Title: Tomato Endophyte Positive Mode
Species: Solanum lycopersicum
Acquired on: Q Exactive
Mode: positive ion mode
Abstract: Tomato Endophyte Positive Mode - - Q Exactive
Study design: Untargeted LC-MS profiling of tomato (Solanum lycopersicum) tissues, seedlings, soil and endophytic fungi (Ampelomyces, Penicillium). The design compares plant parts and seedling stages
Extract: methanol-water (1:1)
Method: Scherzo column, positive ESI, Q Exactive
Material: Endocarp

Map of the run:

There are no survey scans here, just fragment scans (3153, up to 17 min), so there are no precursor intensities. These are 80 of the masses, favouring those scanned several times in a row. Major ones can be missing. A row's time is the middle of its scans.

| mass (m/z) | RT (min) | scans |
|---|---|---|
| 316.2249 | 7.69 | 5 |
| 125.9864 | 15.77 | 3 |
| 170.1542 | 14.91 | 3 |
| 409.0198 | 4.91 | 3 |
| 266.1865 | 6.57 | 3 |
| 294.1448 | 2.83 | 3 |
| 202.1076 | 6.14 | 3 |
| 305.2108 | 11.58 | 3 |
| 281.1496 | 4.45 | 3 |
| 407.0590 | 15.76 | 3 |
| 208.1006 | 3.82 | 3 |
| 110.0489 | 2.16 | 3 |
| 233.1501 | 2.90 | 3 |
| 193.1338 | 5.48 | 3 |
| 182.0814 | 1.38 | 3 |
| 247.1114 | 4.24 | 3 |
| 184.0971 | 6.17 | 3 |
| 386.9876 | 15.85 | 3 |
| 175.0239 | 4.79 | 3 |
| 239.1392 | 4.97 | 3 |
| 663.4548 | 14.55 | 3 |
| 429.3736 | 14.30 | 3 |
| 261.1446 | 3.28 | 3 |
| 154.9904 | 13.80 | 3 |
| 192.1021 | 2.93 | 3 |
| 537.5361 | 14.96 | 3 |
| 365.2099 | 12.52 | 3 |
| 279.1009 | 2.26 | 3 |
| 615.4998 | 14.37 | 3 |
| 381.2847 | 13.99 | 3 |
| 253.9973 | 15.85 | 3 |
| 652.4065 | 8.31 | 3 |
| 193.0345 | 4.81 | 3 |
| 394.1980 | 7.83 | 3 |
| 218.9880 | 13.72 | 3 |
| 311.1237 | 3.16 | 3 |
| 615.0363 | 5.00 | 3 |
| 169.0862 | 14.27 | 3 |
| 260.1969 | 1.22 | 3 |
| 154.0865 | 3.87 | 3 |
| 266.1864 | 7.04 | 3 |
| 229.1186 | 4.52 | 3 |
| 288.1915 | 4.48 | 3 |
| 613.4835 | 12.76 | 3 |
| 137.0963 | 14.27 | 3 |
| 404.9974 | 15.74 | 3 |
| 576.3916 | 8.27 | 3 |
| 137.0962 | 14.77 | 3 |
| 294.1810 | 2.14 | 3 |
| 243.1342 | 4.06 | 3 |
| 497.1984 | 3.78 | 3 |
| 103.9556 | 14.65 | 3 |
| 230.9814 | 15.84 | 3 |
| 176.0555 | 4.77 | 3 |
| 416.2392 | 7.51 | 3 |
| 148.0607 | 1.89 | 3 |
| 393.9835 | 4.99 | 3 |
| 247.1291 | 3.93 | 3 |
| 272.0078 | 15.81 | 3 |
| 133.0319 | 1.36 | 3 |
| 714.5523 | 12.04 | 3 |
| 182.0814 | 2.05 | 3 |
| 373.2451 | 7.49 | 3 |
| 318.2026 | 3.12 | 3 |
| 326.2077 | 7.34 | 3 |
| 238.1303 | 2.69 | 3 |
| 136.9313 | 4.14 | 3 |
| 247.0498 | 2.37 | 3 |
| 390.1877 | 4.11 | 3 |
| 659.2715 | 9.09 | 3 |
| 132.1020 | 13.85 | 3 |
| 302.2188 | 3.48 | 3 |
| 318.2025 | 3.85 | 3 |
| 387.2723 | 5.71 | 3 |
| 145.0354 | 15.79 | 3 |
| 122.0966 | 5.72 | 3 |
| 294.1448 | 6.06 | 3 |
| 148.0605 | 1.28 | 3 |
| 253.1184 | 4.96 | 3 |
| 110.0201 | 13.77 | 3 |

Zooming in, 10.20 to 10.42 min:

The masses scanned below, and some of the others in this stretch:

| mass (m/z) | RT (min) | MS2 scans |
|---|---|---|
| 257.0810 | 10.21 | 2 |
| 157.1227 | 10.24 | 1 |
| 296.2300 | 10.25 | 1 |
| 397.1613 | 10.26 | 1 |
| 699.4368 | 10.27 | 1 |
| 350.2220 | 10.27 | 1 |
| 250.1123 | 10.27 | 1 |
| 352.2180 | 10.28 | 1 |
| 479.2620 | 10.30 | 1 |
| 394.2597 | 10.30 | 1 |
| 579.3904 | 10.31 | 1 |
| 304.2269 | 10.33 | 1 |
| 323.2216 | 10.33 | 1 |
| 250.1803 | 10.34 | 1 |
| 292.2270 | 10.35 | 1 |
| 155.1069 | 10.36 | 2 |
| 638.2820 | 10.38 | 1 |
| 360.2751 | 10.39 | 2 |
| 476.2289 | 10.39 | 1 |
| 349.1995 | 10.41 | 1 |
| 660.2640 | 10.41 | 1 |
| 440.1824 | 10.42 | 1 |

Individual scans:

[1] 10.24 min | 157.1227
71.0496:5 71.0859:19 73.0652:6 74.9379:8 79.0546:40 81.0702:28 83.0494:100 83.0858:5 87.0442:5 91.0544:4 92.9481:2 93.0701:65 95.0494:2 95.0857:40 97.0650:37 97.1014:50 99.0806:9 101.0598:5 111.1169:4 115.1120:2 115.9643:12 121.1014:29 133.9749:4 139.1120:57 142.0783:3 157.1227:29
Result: Likely formula C9H16O2 ([M+H]+, ion C9H17O2+). Likely class: Lactones.
Possible structures for C9H16O2 [M+H]+ (probability): 34% Delta-nonalactone, CCCCC1CCCC(=O)O1 | 8% -Nonanolactone, CCCCCC1CCC(=O)O1 | 3% 4-Oxononanal, CCCCCC(=O)CCC=O | 55% none of these
Assigned peaks: 157.1227 precursor | 139.1120 C9H15O+ (loss of H2O) | 121.1014 C9H13+ (loss of 2 H2O) | 111.1169 C8H15+ (loss of CH2O2) | 101.0598 C5H9O2+ (loss of C4H8) | 99.0806 C6H11O+ (loss of C3H6O) | 97.1014 C7H13+ (loss of C2H4O2) | 97.0650 C6H9O+ (loss of C3H8O) | 95.0857 C7H11+ (loss of C2H6O2) | 93.0701 C7H9+ | 87.0442 C4H7O2+ (loss of C5H10) | 83.0858 C6H11+ (loss of C3H6O2) | 83.0494 C5H7O+ (loss of C4H10O) | 81.0702 C6H9+ (loss of C3H8O2) | 79.0546 C6H7+ | 73.0652 C4H9O+ (loss of C5H8O) | 71.0859 C5H11+ (loss of C4H6O2) | 71.0496 C4H7O+ (loss of C5H10O)

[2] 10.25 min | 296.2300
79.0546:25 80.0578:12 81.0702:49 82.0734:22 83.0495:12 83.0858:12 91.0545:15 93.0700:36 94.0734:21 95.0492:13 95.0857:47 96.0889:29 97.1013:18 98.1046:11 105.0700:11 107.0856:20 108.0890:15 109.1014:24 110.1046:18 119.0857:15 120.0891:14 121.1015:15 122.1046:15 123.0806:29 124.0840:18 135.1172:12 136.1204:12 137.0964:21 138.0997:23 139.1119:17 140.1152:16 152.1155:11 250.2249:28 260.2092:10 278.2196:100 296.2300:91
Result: Ion formula C18H31O3+; adduct and structure open. What was isolated is the M+1 isotope of that ion.

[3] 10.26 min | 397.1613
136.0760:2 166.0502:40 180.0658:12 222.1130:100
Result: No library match. Formula candidates: C18H25N2O8+, score 0.82. If right, neutral C18H24N2O8, [M+H]+. Under C18H25N2O8+: fragments: 222.1130 C12H16NO3+, 180.0658 C9H10NO3+, 166.0502 C8H8NO3+.

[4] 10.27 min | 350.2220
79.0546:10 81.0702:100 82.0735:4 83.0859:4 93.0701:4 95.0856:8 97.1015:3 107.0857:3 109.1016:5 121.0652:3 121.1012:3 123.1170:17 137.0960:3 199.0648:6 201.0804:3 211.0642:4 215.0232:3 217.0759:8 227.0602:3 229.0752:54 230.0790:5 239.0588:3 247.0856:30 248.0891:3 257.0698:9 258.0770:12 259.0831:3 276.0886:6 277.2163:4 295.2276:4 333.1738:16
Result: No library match. No confident formula. Fragments with one fitting formula: 123.1170 C9H15+, 109.1016 C8H13+, 95.0856 C7H11+, 81.0702 C6H9+, 79.0546 C6H7+.

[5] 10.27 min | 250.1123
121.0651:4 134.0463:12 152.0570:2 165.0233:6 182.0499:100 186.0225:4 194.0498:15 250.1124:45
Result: Likely formula C11H15N5S ([M+H]+, ion C11H16N5S+). Likely class: Imidazopyrimidines.
Possible structures for C11H15N5S [M+H]+ (probability): 34% N-(3-methylbut-2-enyl)-2-methylsulfanyl-7H-purin-6-amine, CSc1nc(NCC=C(C)C)c2[nH]cnc2n1 | 66% none of these
Assigned peaks: 250.1124 precursor | 194.0498 C7H8N5S+ (loss of C4H8) | 182.0499 C6H8N5S+ (loss of C5H8) | 165.0233 C6H5N4S+ (loss of C5H11N) | 134.0463 C5H4N5+ (loss of C6H12S)

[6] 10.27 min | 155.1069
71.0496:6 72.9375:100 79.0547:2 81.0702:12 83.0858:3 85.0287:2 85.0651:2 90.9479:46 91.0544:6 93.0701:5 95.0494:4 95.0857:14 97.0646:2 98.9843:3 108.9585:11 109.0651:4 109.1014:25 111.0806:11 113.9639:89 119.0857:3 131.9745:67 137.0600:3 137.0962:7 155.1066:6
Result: Likely formula C9H14O2 ([M+H]+, ion C9H15O2+). Some main peaks are unassigned, so the spectrum may be mixed.

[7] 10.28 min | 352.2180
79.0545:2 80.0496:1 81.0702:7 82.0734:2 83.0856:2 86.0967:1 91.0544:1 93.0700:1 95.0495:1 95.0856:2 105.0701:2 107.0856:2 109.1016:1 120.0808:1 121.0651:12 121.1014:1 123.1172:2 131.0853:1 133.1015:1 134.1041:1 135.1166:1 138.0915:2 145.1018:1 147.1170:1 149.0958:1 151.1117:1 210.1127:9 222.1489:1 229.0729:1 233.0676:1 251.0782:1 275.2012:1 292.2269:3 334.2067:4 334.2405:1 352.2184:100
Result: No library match. No confident formula. Neutral losses: H2O to 334.2067. Fragments with one fitting formula: 147.1170 C11H15+, 145.1018 C11H13+, 138.0915 C8H12NO+, 135.1166 C10H15+, 133.1015 C10H13+, 131.0853 C10H11+, 123.1172 C9H15+, 121.1014 C9H13+, 121.0651 C8H9O+, 120.0808 C8H10N+, 109.1016 C8H13+, 107.0856 C8H11+, 105.0701 C8H9+, 95.0856 C7H11+, 93.0700 C7H9+, 91.0544 C7H7+, 86.0967 C5H12N+, 83.0856 C6H11+, 81.0702 C6H9+, 80.0496 C5H6N+, 79.0545 C6H7+.

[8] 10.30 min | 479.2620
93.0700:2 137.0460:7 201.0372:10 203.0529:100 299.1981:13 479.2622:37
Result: Likely formula C24H40O8 ([M+Na]+, ion C24H40NaO8+).
Assigned peaks: 479.2622 precursor | 299.1981 C18H28NaO2+ (loss of C6H12O6) | 203.0529 C6H12NaO6+ | 201.0372 C6H10NaO6+

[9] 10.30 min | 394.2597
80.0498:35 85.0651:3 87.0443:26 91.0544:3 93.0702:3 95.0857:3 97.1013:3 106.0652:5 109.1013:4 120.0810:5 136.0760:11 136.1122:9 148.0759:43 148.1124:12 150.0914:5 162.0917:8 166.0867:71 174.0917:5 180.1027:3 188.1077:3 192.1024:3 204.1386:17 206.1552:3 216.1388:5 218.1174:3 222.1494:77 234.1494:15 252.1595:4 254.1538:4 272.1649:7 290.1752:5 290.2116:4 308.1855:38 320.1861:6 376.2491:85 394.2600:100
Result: Ion formula C22H36NO5+; adduct and structure open.
Assigned peaks: 394.2600 precursor | 376.2491 C22H34NO4+ (loss of H2O) | 320.1861 C18H26NO4+ (loss of C4H10O) | 308.1855 C17H26NO4+ (loss of C5H10O) | 290.2116 C18H28NO2+ (loss of C4H8O3) | 290.1752 C17H24NO3+ (loss of C5H12O2) | 252.1595 C14H22NO3+ (loss of C8H14O2) | 234.1494 C14H20NO2+ (loss of C8H16O3) | 222.1494 C13H20NO2+ (loss of C9H16O3) | 216.1388 C14H18NO+ (loss of C8H18O4) | 204.1386 C13H18NO+ (loss of C9H18O4) | 174.0917 C11H12NO+ | 166.0867 C9H12NO2+ | 162.0917 C10H12NO+ | 150.0914 C9H12NO+ | 148.1124 C10H14N+ | 148.0759 C9H10NO+ | 136.1122 C9H14N+ | 136.0760 C8H10NO+ | 120.0810 C8H10N+ | 109.1013 C8H13+ | 106.0652 C7H8N+ | 97.1013 C7H13+ | 93.0702 C7H9+ | 87.0443 C4H7O2+ | 80.0498 C5H6N+

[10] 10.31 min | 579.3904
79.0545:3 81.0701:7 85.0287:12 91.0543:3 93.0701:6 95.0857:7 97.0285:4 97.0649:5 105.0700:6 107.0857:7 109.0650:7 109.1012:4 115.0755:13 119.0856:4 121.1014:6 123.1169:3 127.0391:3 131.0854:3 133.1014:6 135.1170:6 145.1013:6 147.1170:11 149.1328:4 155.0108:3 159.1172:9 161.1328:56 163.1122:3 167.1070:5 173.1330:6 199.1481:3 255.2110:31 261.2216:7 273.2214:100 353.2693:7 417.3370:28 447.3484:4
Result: [M+H]+ of C33H54O8; probably Timosaponin a1, CC1CCC2(OC1)OC1CC3C4CCC5CC(OC6OC(CO)C(O)C(O)C6O)CCC5(C)C4CCC3(C)C1C2C or a near isomer.
Possible structures (probability): 6% Timosaponin a1, CC1CCC2(OC1)OC1CC3C4CCC5CC(OC6OC(CO)C(O)C(O)C6O)CCC5(C)C4CCC3(C)C1C2C as [M+H]+ | 4% Asparagoside B, CC(CCC1(O)OC2CC3C4CCC5CC(O)CCC5(C)C4CCC3(C)C2C1C)COC1OC(CO)C(O)C(O)C1O as [M+H-H2O]+ | 4% CC1CCC2(OC1)OC1CC3C4CCC5CC(OC(O)C(O)=C(O)C(O)CCO)CCC5(C)C4CCC3(C)C1C2C as [M+H]+ | 86% none of these
Assigned peaks: 417.3370 C27H45O3+ (loss of C6H10O5) | 353.2693 C21H37O4+ | 273.2214 C19H29O+ | 261.2216 C18H29O+ | 255.2110 C19H27+ | 173.1330 C13H17+ | 167.1070 C10H15O2+ | 161.1328 C12H17+ | 159.1172 C12H15+ | 147.1170 C11H15+ | 145.1013 C11H13+ | 135.1170 C10H15+ | 133.1014 C10H13+ | 121.1014 C9H13+ | 119.0856 C9H11+ | 115.0755 C6H11O2+ | 109.1012 C8H13+ | 109.0650 C7H9O+ | 107.0857 C8H11+ | 105.0700 C8H9+ | 97.0649 C6H9O+ | 95.0857 C7H11+ | 93.0701 C7H9+ | 85.0287 C4H5O2+ | 81.0701 C6H9+

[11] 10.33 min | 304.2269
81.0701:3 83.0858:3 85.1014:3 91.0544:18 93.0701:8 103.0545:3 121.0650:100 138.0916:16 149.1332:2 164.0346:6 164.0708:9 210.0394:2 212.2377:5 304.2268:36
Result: Ion formula C19H30NO2+; adduct and structure open. Likely class: Phenols.
Assigned peaks: 304.2268 precursor | 164.0708 C9H10NO2+ (loss of C10H20) | 138.0916 C8H12NO+ (loss of C11H18O) | 121.0650 C8H9O+ (loss of C11H21NO) | 93.0701 C7H9+ | 91.0544 C7H7+

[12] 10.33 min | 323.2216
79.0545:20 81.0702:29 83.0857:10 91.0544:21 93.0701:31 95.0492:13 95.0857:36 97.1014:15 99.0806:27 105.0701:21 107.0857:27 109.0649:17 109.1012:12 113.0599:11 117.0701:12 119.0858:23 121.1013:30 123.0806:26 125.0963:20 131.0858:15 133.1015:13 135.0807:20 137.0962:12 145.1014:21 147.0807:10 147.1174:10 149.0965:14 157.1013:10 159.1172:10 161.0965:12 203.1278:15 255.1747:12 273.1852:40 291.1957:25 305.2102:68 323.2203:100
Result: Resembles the [M+H-H2O]+ spectrum of FA 18:3;O2 (m/z 293.2111); the precursor differs by +CH2O. 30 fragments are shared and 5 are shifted. Ion formula C19H31O4+. The link is tentative.
Assigned peaks: 323.2203 precursor | 305.2102 C19H29O3+ (loss of H2O) | 161.0965 C11H13O+ (loss of C8H18O3) | 159.1172 C12H15+ (loss of C7H16O4) | 157.1013 C12H13+ | 149.0965 C10H13O+ (loss of C9H18O3) | 147.1174 C11H15+ (loss of C8H16O4) | 147.0807 C10H11O+ (loss of C9H20O3) | 145.1014 C11H13+ (loss of C8H18O4) | 137.0962 C9H13O+ (loss of C10H18O3) | 135.0807 C9H11O+ (loss of C10H20O3) | 133.1015 C10H13+ (loss of C9H18O4) | 131.0858 C10H11+ (loss of C9H20O4) | 125.0963 C8H13O+ (loss of C11H18O3) | 123.0806 C8H11O+ | 121.1013 C9H13+ | 119.0858 C9H11+ | 117.0701 C9H9+ | 113.0599 C6H9O2+ | 109.1012 C8H13+ | 109.0649 C7H9O+ | 107.0857 C8H11+ | 105.0701 C8H9+ | 99.0806 C6H11O+ | 97.1014 C7H13+ | 95.0857 C7H11+ | 95.0492 C6H7O+ | 93.0701 C7H9+ | 91.0544 C7H7+ | 83.0857 C6H11+ | 81.0702 C6H9+ | 79.0545 C6H7+

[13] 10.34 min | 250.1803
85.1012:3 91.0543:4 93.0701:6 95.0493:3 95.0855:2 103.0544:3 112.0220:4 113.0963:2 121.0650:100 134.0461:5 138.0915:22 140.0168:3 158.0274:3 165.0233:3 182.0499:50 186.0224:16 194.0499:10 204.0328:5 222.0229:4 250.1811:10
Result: Likely formula C15H23NO2 ([M+H]+, ion C15H24NO2+).
Possible structures for C15H23NO2 [M+H]+ (probability): 11% C7:0 Tyramine, CCCCCCC(=O)NCCc1ccc(O)cc1 (in silico) | 6% N-[2-(3-hydroxyphenyl)ethyl]heptanamide, CCCCCCC(=O)NCCc1cccc(O)c1 | 3% N-[2-(4-hydroxyphenyl)ethyl]-4-methylhexanamide, CCC(C)CCC(=O)NCCc1ccc(O)cc1 | 3% N-[2-(4-hydroxyphenyl)ethyl]-5-methylhexanamide, CC(C)CCCC(=O)NCCc1ccc(O)cc1 | 77% none of these
Assigned peaks: 250.1811 precursor | 138.0915 C8H12NO+ (loss of C7H12O) | 121.0650 C8H9O+ (loss of C7H15NO) | 93.0701 C7H9+ (loss of C8H15NO2) | 91.0543 C7H7+ (loss of C8H17NO2)

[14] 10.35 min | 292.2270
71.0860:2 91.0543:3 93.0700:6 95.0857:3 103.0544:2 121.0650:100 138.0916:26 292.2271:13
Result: [M+H]+, C18H29NO2, CCCCCCCCCC(=O)NCCc1ccc(O)cc1, N-[2-(4-hydroxyphenyl)ethyl]decanamide [level 2]. (Benzenoids / Phenols).
Assigned peaks: 292.2271 precursor | 138.0916 C8H12NO+ (*NCCc1ccc(O)cc1) | 121.0650 C8H9O+ (*CCc1ccc(O)cc1) | 103.0544 C8H7+ (loss of C10H23NO2) | 95.0857 C7H11+ (loss of C11H19NO2) | 93.0700 C7H9+ (loss of C11H21NO2) | 91.0543 C7H7+ benzyl/tropylium | 71.0860 C5H11+ (*CCCCC)

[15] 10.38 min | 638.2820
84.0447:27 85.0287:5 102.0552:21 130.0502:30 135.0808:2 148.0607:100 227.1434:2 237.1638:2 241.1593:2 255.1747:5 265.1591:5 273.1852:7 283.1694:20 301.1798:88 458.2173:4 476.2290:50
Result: Likely formula C31H43NO13 ([M+H]+, ion C31H44NO13+).
Assigned peaks: 476.2290 C25H34NO8+ (loss of C6H10O5) | 458.2173 C25H32NO7+ (loss of C6H12O6) | 301.1798 C19H25O3+ | 283.1694 C19H23O2+ | 273.1852 C18H25O2+ | 265.1591 C19H21O+ | 255.1747 C18H23O+ | 148.0607 C5H10NO4+ | 130.0502 C5H8NO3+ | 102.0552 C4H8NO2+ | 85.0287 C4H5O2+ | 84.0447 C4H6NO+

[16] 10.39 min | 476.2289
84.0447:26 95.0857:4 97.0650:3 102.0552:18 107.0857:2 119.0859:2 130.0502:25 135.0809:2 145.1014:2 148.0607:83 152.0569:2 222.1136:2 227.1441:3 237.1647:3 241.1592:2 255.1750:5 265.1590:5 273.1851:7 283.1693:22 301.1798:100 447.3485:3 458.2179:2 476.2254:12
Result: Ion formula C25H34NO8+; adduct and structure open.
Assigned peaks: 476.2254 precursor | 301.1798 C19H25O3+ (loss of C6H9NO5) | 283.1693 C19H23O2+ (loss of C6H11NO6) | 273.1851 C18H25O2+ | 265.1590 C19H21O+ | 255.1750 C18H23O+ | 148.0607 C5H10NO4+ | 130.0502 C5H8NO3+ | 102.0552 C4H8NO2+ | 84.0447 C4H6NO+

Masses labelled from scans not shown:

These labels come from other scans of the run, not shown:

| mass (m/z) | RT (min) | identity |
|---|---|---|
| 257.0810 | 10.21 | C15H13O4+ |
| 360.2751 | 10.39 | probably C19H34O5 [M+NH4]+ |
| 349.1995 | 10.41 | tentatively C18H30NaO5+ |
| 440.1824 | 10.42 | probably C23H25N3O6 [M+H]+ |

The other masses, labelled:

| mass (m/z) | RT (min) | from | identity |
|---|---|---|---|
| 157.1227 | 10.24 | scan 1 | probably C9H16O2 [M+H]+ |
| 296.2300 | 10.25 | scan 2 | perhaps an isotope peak of C18H31O3+ |
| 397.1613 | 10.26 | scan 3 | unassigned |
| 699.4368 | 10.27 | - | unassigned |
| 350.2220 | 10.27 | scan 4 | unassigned |
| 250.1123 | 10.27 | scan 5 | probably C11H15N5S [M+H]+ |
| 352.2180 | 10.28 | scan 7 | unassigned |
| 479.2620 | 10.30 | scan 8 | probably C24H40O8 [M+Na]+ |
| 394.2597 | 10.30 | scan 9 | C22H36NO5+ |
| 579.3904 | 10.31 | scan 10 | likely Timosaponin a1 or an isomer, C33H54O8 [M+H]+ |
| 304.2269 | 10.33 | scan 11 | C19H30NO2+ |
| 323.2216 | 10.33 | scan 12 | C19H31O4+ |
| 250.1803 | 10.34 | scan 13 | probably C15H23NO2 [M+H]+ |
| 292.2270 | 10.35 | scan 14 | putatively N-[2-(4-hydroxyphenyl)ethyl]decanamide, C18H29NO2 [M+H]+ |
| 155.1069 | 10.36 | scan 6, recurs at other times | probably C9H14O2 [M+H]+ (the spectrum may be mixed) (perhaps background, or a peak's tail) |
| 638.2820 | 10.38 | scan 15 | probably C31H43NO13 [M+H]+ |
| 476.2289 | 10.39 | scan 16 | C25H34NO8+ |
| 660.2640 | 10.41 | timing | probably [M+Na]+ of the molecule that gives 638.2820 (C31H43NO13) |

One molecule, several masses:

- At 10.38 min, 2 masses probably come from one molecule, C31H43NO13: 638.2820 [M+H]+ and 660.2640 [M+Na]+.